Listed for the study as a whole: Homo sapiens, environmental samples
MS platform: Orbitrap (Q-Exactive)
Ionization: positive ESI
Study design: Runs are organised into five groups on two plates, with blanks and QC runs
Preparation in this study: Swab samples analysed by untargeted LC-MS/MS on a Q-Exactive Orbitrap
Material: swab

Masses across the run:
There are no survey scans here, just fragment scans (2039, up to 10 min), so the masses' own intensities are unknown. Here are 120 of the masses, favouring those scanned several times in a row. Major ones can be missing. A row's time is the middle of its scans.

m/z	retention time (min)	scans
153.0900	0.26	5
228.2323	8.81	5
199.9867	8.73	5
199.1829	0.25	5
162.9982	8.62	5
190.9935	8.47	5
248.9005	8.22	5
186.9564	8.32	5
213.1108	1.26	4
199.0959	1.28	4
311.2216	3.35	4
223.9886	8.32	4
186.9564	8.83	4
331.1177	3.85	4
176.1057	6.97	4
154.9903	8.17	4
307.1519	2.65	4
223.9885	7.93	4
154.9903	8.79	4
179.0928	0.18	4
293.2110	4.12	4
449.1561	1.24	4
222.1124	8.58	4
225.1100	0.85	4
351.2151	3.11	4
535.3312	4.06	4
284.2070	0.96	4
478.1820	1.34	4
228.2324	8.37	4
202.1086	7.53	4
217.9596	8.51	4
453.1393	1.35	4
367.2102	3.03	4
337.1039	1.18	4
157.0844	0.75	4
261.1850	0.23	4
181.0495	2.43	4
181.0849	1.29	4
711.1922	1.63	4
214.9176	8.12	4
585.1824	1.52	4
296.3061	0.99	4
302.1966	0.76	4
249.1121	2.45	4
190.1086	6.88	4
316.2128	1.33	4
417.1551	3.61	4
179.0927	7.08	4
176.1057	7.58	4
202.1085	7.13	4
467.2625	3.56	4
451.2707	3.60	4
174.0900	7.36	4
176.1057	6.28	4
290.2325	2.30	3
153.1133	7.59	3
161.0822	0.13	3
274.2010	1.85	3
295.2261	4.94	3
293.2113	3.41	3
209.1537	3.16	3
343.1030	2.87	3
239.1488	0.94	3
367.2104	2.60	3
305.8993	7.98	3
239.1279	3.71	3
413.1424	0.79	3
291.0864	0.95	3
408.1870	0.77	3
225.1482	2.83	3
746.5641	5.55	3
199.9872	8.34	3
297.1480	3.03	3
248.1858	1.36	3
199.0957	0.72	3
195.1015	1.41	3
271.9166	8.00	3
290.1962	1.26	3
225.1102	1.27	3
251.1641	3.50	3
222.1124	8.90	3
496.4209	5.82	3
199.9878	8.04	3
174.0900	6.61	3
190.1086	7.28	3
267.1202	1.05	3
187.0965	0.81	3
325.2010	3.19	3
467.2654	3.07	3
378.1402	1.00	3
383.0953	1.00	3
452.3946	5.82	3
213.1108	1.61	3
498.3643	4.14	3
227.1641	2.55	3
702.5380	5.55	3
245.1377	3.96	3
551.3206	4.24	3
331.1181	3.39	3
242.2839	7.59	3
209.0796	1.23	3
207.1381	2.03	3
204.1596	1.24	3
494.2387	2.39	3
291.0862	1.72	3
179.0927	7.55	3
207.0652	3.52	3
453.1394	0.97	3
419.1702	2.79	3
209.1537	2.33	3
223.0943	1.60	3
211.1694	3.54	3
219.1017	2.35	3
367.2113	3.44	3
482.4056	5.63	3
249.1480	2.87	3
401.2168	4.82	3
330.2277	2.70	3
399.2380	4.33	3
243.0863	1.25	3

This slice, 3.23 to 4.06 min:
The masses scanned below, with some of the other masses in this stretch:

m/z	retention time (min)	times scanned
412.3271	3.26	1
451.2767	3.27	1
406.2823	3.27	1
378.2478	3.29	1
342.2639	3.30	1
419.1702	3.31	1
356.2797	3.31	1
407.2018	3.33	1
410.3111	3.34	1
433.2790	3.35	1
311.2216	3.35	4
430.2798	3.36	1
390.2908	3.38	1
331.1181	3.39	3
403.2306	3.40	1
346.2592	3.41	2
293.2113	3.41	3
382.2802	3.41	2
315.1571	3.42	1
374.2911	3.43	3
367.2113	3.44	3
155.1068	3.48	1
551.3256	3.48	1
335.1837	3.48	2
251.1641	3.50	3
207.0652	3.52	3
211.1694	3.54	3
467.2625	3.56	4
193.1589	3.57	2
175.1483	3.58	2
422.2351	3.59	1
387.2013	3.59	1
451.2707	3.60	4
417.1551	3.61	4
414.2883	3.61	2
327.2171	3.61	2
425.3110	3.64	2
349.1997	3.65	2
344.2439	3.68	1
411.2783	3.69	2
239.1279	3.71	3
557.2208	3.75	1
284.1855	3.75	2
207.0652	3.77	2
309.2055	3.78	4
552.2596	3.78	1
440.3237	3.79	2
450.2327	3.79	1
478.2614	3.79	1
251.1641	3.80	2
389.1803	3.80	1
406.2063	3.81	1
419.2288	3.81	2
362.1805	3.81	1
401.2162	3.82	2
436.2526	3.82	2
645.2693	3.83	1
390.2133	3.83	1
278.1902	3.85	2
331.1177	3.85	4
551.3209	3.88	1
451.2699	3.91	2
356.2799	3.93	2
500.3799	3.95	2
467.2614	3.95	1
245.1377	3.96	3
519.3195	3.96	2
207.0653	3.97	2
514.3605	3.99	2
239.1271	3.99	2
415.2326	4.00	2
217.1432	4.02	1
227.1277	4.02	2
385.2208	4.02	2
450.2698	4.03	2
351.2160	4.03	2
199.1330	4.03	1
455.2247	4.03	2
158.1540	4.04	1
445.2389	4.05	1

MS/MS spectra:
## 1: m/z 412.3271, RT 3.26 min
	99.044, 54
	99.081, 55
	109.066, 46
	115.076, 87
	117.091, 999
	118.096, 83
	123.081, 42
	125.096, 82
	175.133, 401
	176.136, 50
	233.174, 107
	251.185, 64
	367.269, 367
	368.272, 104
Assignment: Best ion formula, uncertain: C20H46NO7+. Confidence 0.56.
Peaks:
- 99.044 C5H7O2+
- 99.081 C6H11O+
- 115.076 C6H11O2+
- 117.091 C6H13O2+
- 175.133 C9H19O3+
- 251.185 C12H27O5+
- 367.269 C18H39O7+
Candidates for C20H42O7 [M+NH4]+, with the chance of each:
- CCOCC(C)OCC(C)OCC(C)OCC(C)OCC(C)OCC(C)O: 0.21
- CCOC(C)COC(C)COC(C)COC(C)COC(C)COC(C)CO: 0.09
- none of these: 0.70

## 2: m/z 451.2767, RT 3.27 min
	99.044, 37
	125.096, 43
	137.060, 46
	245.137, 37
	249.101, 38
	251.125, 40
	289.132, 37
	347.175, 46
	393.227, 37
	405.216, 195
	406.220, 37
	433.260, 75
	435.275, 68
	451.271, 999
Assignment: Small ions: 99.044 C5H7O2+. Formula: undetermined. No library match.

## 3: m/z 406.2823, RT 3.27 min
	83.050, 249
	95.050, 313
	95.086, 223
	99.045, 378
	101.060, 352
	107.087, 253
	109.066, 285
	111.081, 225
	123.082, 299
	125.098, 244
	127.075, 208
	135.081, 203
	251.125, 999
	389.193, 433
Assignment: Small ions: 127.075 C7H11O2+, 111.081 C7H11O+, 101.060 C5H9O2+, 99.045 C5H7O2+, 95.086 C7H11+, 95.050 C6H7O+, 83.050 C5H7O+. Formula: undetermined. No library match.

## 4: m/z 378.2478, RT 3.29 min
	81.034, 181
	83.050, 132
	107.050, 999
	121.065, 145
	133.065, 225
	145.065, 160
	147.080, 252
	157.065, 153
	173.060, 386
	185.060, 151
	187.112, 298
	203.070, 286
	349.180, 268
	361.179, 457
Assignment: C18H36NO7+; most likely C18H32O7 as [M+NH4]+. No structure assigned. This scan alone may not settle the call. Confidence 0.71.
Peaks:
- 81.034 C5H5O+
- 83.050 C5H7O+
- 107.050 C7H7O+
- 121.065 C8H9O+
- 133.065 C9H9O+
- 145.065 C10H9O+
- 147.080 C10H11O+
- 157.065 C11H9O+
- 173.060 C11H9O2+
- 185.060 C12H9O2+
- 187.112 C13H15O+
- 203.070 C12H11O3+

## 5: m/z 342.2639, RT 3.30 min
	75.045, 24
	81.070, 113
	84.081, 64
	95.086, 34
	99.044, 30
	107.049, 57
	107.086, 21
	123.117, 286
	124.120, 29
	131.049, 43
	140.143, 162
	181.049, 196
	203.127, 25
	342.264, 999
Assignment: Best ion formula, uncertain: C19H36NO4+. Confidence 0.58.
Peaks:
- 75.045 C3H7O2+
- 81.070 C6H9+
- 84.081 C5H10N+
- 95.086 C7H11+
- 99.044 C5H7O2+
- 107.049 C7H7O+
- 107.086 C8H11+
- 123.117 C9H15+
- 131.049 C9H7O+
- 140.143 C9H18N+
- 203.127 C10H19O4+
- 342.264 precursor

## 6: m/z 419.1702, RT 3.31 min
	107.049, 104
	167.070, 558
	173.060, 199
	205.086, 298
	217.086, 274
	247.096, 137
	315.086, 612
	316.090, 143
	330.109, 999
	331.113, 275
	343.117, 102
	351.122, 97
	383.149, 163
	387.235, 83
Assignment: Likely syringaresinol, COc1cc(C2OCC3C(c4cc(OC)c(O)c(OC)c4)OCC23)cc(OC)c1O or a close isomer (C22H26O8, [M+H]+). Confidence 0.80.
Peaks:
- 107.049 C7H7O+
- 167.070 C9H11O3+
- 173.060 C11H9O2+
- 205.086 C12H13O3+
- 217.086 C13H13O3+
- 247.096 C14H15O4+
- 315.086 C17H15O6+
- 330.109 C18H18O6+•
- 343.117 C19H19O6+
- 351.122 C21H19O5+
- 383.149 C22H23O6+
Candidates for C22H26O8 [M+H]+, with the chance of each:
- syringaresinol, COc1cc(C2OCC3C(c4cc(OC)c(O)c(OC)c4)OCC23)cc(OC)c1O: 0.33
- none of these: 0.67

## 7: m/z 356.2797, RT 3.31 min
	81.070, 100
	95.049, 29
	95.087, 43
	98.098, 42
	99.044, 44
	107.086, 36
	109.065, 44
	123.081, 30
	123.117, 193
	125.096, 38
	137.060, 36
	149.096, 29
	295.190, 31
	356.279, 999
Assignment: Best ion formula, uncertain: C20H38NO4+. Confidence 0.88.
Peaks:
- 81.070 C6H9+
- 95.049 C6H7O+
- 99.044 C5H7O2+
- 107.086 C8H11+
- 109.065 C7H9O+
- 123.117 C9H15+
- 137.060 C8H9O2+
- 149.096 C10H13O+
- 356.279 precursor

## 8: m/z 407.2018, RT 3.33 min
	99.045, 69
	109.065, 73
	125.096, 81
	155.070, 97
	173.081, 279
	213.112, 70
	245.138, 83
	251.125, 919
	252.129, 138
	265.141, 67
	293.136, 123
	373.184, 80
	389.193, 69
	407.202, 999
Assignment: Ranked ion formulas (unconfirmed): C17H31N2O9+, score 0.53. Top candidate: [M+H]+ of C17H30N2O9. If C17H31N2O9+: fragments: 389.193 C17H29N2O8+, 293.136 C11H21N2O7+, 265.141 C10H21N2O6+, 251.125 C9H19N2O6+, 245.138 C12H21O5+, 213.112 C11H17O4+, 173.081 C8H13O4+, 155.070 C8H11O3+, 109.065 C7H9O+, 99.045 C5H7O2+. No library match.

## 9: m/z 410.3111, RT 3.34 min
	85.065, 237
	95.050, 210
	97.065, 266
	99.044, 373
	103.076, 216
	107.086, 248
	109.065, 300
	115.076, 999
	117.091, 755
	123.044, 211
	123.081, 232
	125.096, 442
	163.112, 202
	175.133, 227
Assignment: Best ion formula, uncertain: C20H44NO7+. Another ion of the same compound would help confirm this. Confidence 0.62.
Peaks:
- 85.065 C5H9O+
- 95.050 C6H7O+
- 97.065 C6H9O+
- 99.044 C5H7O2+
- 103.076 C5H11O2+
- 107.086 C8H11+
- 109.065 C7H9O+
- 115.076 C6H11O2+
- 117.091 C6H13O2+
- 123.044 C7H7O2+
- 163.112 C11H15O+
- 175.133 C9H19O3+

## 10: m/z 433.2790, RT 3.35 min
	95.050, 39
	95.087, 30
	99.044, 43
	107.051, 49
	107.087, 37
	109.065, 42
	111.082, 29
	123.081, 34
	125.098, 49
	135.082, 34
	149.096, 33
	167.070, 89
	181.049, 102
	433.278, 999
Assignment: Small ions: 109.065 C7H9O+, 99.044 C5H7O2+, 95.050 C6H7O+. Formula: undetermined. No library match.

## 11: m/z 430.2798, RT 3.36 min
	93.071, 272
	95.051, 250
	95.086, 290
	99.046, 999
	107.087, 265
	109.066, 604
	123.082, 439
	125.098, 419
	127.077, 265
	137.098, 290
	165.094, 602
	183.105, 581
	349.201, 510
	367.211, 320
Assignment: Composition C22H40NO7+; not identified further. This scan alone may not settle the call. Much of the strong signal is not assigned to this ion.

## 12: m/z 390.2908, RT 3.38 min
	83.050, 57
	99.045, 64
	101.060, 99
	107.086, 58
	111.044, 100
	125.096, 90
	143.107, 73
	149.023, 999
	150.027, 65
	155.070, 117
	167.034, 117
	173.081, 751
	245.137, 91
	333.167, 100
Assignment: Small ions: 155.070 C8H11O3+, 143.107 C8H15O2+, 111.044 C6H7O2+, 107.086 C8H11+, 101.060 C5H9O2+, 99.045 C5H7O2+, 83.050 C5H7O+. Formula: undetermined. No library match.

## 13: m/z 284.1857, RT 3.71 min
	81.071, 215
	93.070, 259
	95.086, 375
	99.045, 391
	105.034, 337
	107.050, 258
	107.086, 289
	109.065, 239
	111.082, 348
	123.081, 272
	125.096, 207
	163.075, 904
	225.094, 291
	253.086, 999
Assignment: C15H26NO4+; most likely C15H22O4 as [M+NH4]+. No structure assigned. Much of the strong signal is not assigned to this ion.

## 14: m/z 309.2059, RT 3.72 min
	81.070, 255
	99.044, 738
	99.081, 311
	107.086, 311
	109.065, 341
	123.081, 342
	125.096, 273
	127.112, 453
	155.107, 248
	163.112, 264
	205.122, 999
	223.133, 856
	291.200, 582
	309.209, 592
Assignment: Ranked ion formulas (unconfirmed): C18H29O4+, score 0.68. If C18H29O4+: assigned ions: 223.133 C13H19O3+, 205.122 C13H17O2+, 163.112 C11H15O+, 155.107 C9H15O2+, 127.112 C8H15O+, 109.065 C7H9O+, 107.086 C8H11+, 99.081 C6H11O+, 99.044 C5H7O2+, 81.070 C6H9+. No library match. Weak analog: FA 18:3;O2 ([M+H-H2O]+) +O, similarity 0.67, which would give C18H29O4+.

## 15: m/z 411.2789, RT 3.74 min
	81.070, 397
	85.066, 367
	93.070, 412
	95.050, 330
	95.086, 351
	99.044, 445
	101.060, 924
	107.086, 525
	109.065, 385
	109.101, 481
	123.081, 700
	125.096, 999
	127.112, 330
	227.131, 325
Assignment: Small ions: 127.112 C8H15O+, 109.101 C8H13+, 109.065 C7H9O+, 107.086 C8H11+, 101.060 C5H9O2+, 99.044 C5H7O2+, 95.086 C7H11+, 95.050 C6H7O+, 93.070 C7H9+, 81.070 C6H9+. Formula: undetermined. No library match.

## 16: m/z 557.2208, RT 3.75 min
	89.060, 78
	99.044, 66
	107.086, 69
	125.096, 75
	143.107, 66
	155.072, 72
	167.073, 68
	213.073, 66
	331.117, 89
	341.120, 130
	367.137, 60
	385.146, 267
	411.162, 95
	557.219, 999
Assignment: C24H38NaO13+; most likely C24H38O13 as [M+Na]+. No structure assigned. Confidence 0.92. Class: Carboxylic acids and derivatives. This scan alone may not settle the call.
Peaks:
- 89.060 C4H9O2+
- 99.044 C5H7O2+
- 107.086 C8H11+
- 143.107 C8H15O2+
- 213.073 C8H14NaO5+
- 331.117 C16H20NaO6+
- 341.120 C14H22NaO8+
- 367.137 C16H24NaO8+
- 385.146 C16H26NaO9+
- 411.162 C18H28NaO9+
- 557.219 precursor
Candidates for C24H38O13 [M+Na]+, with the chance of each:
- O=C(O)CCCCC(=O)OCCOC(=O)CCCCC(=O)OCCOC(=O)CCCCC(=O)OCCO (in silico): 0.15
- none of these: 0.85

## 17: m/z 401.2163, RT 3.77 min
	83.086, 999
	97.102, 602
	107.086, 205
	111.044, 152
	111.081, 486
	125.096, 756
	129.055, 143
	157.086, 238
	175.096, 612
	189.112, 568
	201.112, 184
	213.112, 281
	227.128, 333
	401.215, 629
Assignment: Best ion formula, uncertain: C20H33O8+. Confidence 0.70.
Peaks:
- 83.086 C6H11+
- 97.102 C7H13+
- 107.086 C8H11+
- 111.044 C6H7O2+
- 111.081 C7H11O+
- 129.055 C6H9O3+
- 157.086 C8H13O3+
- 175.096 C8H15O4+
- 189.112 C9H17O4+
- 201.112 C10H17O4+
- 213.112 C11H17O4+
- 227.128 C12H19O4+
- 401.215 precursor

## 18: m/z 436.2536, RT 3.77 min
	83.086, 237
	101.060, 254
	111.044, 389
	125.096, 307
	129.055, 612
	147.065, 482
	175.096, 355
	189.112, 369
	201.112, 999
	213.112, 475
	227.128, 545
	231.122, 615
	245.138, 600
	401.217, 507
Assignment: Best ion formula, uncertain: C20H38NO9+.
Peaks:
- 83.086 C6H11+
- 101.060 C5H9O2+
- 111.044 C6H7O2+
- 129.055 C6H9O3+
- 147.065 C6H11O4+
- 175.096 C8H15O4+
- 189.112 C9H17O4+
- 201.112 C10H17O4+
- 213.112 C11H17O4+
- 227.128 C12H19O4+
- 231.122 C11H19O5+
- 245.138 C12H21O5+
- 401.217 C20H33O8+

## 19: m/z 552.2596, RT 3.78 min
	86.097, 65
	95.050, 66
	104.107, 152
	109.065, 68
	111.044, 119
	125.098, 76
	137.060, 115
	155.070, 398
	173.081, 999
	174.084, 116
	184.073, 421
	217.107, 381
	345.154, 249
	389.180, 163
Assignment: Ranked ion formulas (unconfirmed): C31H38NO8+, score 0.65. If C31H38NO8+: fragments: 345.154 C16H25O8+, 217.107 C10H17O5+, 173.081 C8H13O4+, 155.070 C8H11O3+, 137.060 C8H9O2+, 111.044 C6H7O2+, 109.065 C7H9O+, 104.107 C5H14NO+, 95.050 C6H7O+, 86.097 C5H12N+. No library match.

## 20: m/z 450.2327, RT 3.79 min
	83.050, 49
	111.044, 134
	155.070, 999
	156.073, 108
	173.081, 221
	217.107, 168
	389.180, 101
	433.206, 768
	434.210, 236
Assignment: Likely 1,4,7,14,17,20-hexaoxacyclohexacosane-8,13,21,26-tetrone, O=C1CCCCC(=O)OCCOCCOC(=O)CCCCC(=O)OCCOCCO1 (C20H32O10, [M+NH4]+). Confidence 0.74. Class: Carboxylic acids and derivatives.
Peaks:
- 83.050 C5H7O+
- 111.044 C6H7O2+
- 155.070 C8H11O3+
- 173.081 C8H13O4+
- 217.107 C10H17O5+
- 389.180 C18H29O9+
- 433.206 C20H33O10+
Candidates for C20H32O10 [M+NH4]+, with the chance of each:
- 1,4,7,14,17,20-hexaoxacyclohexacosane-8,13,21,26-tetrone, O=C1CCCCC(=O)OCCOCCOC(=O)CCCCC(=O)OCCOCCO1: 0.74
- none of these: 0.26

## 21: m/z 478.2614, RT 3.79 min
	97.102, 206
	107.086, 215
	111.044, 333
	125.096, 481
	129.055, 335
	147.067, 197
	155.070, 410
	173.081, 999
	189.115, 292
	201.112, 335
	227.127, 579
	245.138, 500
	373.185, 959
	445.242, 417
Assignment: Small ions: 155.070 C8H11O3+, 129.055 C6H9O3+, 111.044 C6H7O2+, 107.086 C8H11+, 97.102 C7H13+. Ranked ion formulas (unconfirmed): C26H40NO5S+, score 0.39. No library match.

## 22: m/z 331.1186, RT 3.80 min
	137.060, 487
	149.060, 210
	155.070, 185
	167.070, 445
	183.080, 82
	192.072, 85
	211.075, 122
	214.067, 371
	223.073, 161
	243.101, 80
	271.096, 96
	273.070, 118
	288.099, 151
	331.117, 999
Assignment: C18H19O6+; most likely C18H18O6 as [M+H]+. No structure assigned. Confidence 0.77.
Peaks:
- 137.060 C8H9O2+
- 149.060 C9H9O2+
- 155.070 C8H11O3+
- 167.070 C9H11O3+
- 183.080 C13H11O+
- 211.075 C14H11O2+
- 243.101 C15H15O3+
- 271.096 C16H15O4+
- 288.099 C16H16O5+•
- 331.117 precursor

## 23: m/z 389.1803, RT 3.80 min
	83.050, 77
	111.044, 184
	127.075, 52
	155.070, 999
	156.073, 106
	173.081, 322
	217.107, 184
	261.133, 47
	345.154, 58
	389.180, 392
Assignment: Tentatively 1,4,7,14,17-pentaoxacyclotricosane-8,13,18,23-tetrone, O=C1CCCCC(=O)OCCOC(=O)CCCCC(=O)OCCOCCO1 or a related isomer (C18H28O9, [M+H]+). Confidence 0.52.
Peaks:
- 83.050 C5H7O+
- 111.044 C6H7O2+
- 127.075 C7H11O2+
- 155.070 C8H11O3+
- 173.081 C8H13O4+
- 217.107 C10H17O5+
- 261.133 C12H21O6+
- 345.154 C16H25O8+
- 389.180 precursor
Candidates for C18H28O9 [M+H]+, with the chance of each:
- 1,4,7,14,17-pentaoxacyclotricosane-8,13,18,23-tetrone, O=C1CCCCC(=O)OCCOC(=O)CCCCC(=O)OCCOCCO1: 0.38
- none of these: 0.62

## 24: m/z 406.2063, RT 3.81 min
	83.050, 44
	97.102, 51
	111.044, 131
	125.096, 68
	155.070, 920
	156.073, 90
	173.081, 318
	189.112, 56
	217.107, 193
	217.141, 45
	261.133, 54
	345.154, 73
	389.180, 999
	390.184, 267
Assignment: Elutes with scan 23, and together they fit one molecule, C18H28O9, as [M+H]+ there and [M+NH4]+ here. [M+NH4]+ of C18H28O9; best candidate, uncertain: 1,4,7,14,17-pentaoxacyclotricosane-8,13,18,23-tetrone, O=C1CCCCC(=O)OCCOC(=O)CCCCC(=O)OCCOCCO1. Confidence 0.64. Class: Carboxylic acids and derivatives.
Peaks:
- 83.050 C5H7O+
- 97.102 C7H13+
- 111.044 C6H7O2+
- 155.070 C8H11O3+
- 173.081 C8H13O4+
- 189.112 C9H17O4+
- 217.107 C10H17O5+
- 261.133 C12H21O6+
- 345.154 C16H25O8+
- 389.180 C18H29O9+
Candidates for C18H28O9 [M+NH4]+, with the chance of each:
- 1,4,7,14,17-pentaoxacyclotricosane-8,13,18,23-tetrone, O=C1CCCCC(=O)OCCOC(=O)CCCCC(=O)OCCOCCO1: 0.64
- none of these: 0.36

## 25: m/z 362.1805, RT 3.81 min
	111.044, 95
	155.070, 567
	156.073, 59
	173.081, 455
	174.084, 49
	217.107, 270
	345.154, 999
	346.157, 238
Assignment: [M+NH4]+ of C16H24O8; best candidate, uncertain: 1,4,11,14-tetraoxacycloicosane-5,10,15,20-tetrone, O=C1CCCCC(=O)OCCOC(=O)CCCCC(=O)OCCO1. Confidence 0.53. Class: Carboxylic acids and derivatives.
Peaks:
- 111.044 C6H7O2+
- 155.070 C8H11O3+
- 173.081 C8H13O4+
- 217.107 C10H17O5+
- 345.154 C16H25O8+
Candidates for C16H24O8 [M+NH4]+, with the chance of each:
- 1,4,11,14-tetraoxacycloicosane-5,10,15,20-tetrone, O=C1CCCCC(=O)OCCOC(=O)CCCCC(=O)OCCO1: 0.53
- 1,6,11,16-tetraoxacycloicosane-2,5,12,15-tetrone, O=C1CCC(=O)OCCCCOC(=O)CCC(=O)OCCCCO1: 0.03
- none of these: 0.44

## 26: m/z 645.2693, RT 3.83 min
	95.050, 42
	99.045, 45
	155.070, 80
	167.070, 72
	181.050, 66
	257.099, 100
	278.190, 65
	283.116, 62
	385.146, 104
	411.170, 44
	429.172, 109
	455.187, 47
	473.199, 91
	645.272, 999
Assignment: Small ions: 155.070 C8H11O3+, 99.045 C5H7O2+, 95.050 C6H7O+. Formula: undetermined. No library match.

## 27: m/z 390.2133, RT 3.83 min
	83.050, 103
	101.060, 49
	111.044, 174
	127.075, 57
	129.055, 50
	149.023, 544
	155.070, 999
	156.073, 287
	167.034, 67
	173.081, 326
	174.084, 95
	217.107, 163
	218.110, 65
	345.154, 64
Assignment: C18H32NO8+; most likely C18H28O8 as [M+NH4]+. No structure assigned. Confidence 0.77.
Peaks:
- 83.050 C5H7O+
- 101.060 C5H9O2+
- 111.044 C6H7O2+
- 127.075 C7H11O2+
- 129.055 C6H9O3+
- 149.023 C8H5O3+
- 155.070 C8H11O3+
- 167.034 C8H7O4+
- 173.081 C8H13O4+
- 217.107 C10H17O5+
- 345.154 C16H25O8+

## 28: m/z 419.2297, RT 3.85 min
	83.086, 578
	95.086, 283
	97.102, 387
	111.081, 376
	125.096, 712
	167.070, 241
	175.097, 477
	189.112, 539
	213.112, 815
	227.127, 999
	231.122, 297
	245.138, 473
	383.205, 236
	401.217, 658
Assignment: Best ion formula, uncertain: C20H35O9+.
Peaks:
- 83.086 C6H11+
- 95.086 C7H11+
- 97.102 C7H13+
- 111.081 C7H11O+
- 167.070 C9H11O3+
- 175.097 C8H15O4+
- 189.112 C9H17O4+
- 213.112 C11H17O4+
- 227.127 C12H19O4+
- 231.122 C11H19O5+
- 245.138 C12H21O5+
- 383.205 C20H31O7+
- 401.217 C20H33O8+

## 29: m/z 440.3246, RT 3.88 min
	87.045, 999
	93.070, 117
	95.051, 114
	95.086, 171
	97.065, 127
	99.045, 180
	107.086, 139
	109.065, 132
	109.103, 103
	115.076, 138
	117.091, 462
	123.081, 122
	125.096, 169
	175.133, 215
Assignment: Small ions: 117.091 C6H13O2+, 115.076 C6H11O2+, 109.065 C7H9O+, 107.086 C8H11+, 99.045 C5H7O2+, 97.065 C6H9O+, 95.086 C7H11+, 93.070 C7H9+, 87.045 C4H7O2+. Formula: undetermined. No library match.

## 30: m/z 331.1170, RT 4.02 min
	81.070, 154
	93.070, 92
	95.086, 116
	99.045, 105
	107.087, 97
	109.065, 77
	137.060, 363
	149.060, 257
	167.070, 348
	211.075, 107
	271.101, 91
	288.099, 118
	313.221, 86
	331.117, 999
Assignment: C18H19O6+; most likely C18H18O6 as [M+H]+. No structure assigned. Confidence 0.81.
Peaks:
- 81.070 C6H9+
- 93.070 C7H9+
- 95.086 C7H11+
- 99.045 C5H7O2+
- 109.065 C7H9O+
- 137.060 C8H9O2+
- 149.060 C9H9O2+
- 167.070 C9H11O3+
- 211.075 C14H11O2+
- 288.099 C16H16O5+•
- 331.117 precursor

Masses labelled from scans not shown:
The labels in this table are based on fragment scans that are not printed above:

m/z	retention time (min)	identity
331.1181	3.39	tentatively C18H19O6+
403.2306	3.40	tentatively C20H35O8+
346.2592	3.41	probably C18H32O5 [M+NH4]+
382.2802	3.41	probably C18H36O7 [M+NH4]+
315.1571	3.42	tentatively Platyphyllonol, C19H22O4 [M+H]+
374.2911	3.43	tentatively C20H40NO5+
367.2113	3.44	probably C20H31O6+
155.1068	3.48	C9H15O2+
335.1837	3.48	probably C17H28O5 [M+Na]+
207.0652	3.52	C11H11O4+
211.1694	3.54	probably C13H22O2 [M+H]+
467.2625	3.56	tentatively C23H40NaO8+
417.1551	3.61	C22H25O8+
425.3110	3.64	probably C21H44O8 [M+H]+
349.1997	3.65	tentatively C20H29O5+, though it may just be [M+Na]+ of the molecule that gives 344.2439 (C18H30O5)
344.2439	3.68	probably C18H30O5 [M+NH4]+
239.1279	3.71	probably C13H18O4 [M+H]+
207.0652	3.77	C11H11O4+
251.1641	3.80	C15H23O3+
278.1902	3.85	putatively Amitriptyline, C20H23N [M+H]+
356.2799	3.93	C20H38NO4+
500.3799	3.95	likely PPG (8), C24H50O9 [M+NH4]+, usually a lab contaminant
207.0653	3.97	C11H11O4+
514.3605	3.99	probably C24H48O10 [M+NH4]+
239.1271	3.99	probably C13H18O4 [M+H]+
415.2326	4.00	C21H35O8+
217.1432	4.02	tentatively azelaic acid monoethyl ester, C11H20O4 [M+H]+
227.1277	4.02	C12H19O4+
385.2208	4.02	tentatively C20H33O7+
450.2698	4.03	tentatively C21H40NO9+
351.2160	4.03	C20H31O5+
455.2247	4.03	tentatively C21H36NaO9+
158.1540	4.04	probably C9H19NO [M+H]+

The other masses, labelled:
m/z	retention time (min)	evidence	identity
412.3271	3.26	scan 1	tentatively C20H46NO7+
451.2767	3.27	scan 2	no label
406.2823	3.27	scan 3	no label
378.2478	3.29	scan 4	probably C18H32O7 [M+NH4]+
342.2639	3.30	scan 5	tentatively C19H36NO4+
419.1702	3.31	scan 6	likely syringaresinol or an isomer, C22H26O8 [M+H]+
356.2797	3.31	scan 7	tentatively C20H38NO4+
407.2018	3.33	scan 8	no label
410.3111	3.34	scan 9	tentatively C20H44NO7+
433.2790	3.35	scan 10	no label
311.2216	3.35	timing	probably [M+H-H2O]+ of the molecule that gives 346.2592 (C18H32O5)
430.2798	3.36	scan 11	probably C22H40NO7+ (the spectrum may be mixed)
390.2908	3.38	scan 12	no label
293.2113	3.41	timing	probably [M+H-2H2O]+ of the molecule that gives 346.2592 (C18H32O5)
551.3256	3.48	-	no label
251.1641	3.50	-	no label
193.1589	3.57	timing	probably [M+H-H2O]+ of the molecule that gives 211.1694 (C13H22O2)
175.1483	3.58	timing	probably [M+H-2H2O]+ of the molecule that gives 211.1694 (C13H22O2)
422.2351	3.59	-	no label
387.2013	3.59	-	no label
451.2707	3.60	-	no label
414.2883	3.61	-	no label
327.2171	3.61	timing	probably [M+H]+ of the molecule that gives 344.2439 (C18H30O5)
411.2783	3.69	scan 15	no label
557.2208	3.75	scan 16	probably C24H38O13 [M+Na]+
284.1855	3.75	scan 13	probably C15H22O4 [M+NH4]+ (the spectrum may be mixed)
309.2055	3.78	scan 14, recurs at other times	no label (perhaps background, or a peak's tail)
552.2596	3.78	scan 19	no label
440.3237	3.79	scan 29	no label
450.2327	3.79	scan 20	likely 1,4,7,14,17,20-hexaoxacyclohexacosane-8,13,21,26-tetrone, C20H32O10 [M+NH4]+, usually a lab contaminant
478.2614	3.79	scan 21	no label
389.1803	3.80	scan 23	tentatively 1,4,7,14,17-pentaoxacyclotricosane-8,13,18,23-tetrone or an isomer, C18H28O9 [M+H]+, usually a lab contaminant
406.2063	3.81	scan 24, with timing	probably [M+NH4]+ of the molecule that gives 389.1803 (C18H28O9), usually a lab contaminant
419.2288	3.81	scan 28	tentatively C20H35O9+
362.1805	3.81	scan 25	tentatively 1,4,11,14-tetraoxacycloicosane-5,10,15,20-tetrone, C16H24O8 [M+NH4]+, usually a lab contaminant
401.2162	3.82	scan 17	tentatively C20H33O8+
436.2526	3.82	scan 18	tentatively C20H38NO9+
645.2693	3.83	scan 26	no label
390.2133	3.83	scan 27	probably C18H28O8 [M+NH4]+
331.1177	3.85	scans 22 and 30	probably C18H18O6 [M+H]+
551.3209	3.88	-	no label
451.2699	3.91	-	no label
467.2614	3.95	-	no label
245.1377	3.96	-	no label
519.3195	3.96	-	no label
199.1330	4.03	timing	probably [M+H-H2O]+ of the molecule that gives 217.1432 (tentatively azelaic acid monoethyl ester)
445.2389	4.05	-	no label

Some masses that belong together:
- At 3.41 min, 3 masses probably come from one molecule, C18H32O5: 346.2592 [M+NH4]+, 311.2216 [M+H-H2O]+ and 293.2113 [M+H-2H2O]+.
- At 3.54 min, 3 masses probably come from one molecule, C13H22O2: 211.1694 [M+H]+, 193.1589 [M+H-H2O]+ and 175.1483 [M+H-2H2O]+.
- At 3.68 min, 2 masses probably come from one molecule, C18H30O5: 344.2439 [M+NH4]+ and 327.2171 [M+H]+.
- At 3.80 min, 2 masses probably come from one molecule, tentatively 1,4,7,14,17-pentaoxacyclotricosane-8,13,18,23-tetrone or an isomer (C18H28O9), usually a lab contaminant: 389.1803 [M+H]+ and 406.2063 [M+NH4]+.
- At 4.02 min, 2 masses probably come from one molecule, tentatively azelaic acid monoethyl ester (C11H20O4): 217.1432 [M+H]+ and 199.1330 [M+H-H2O]+.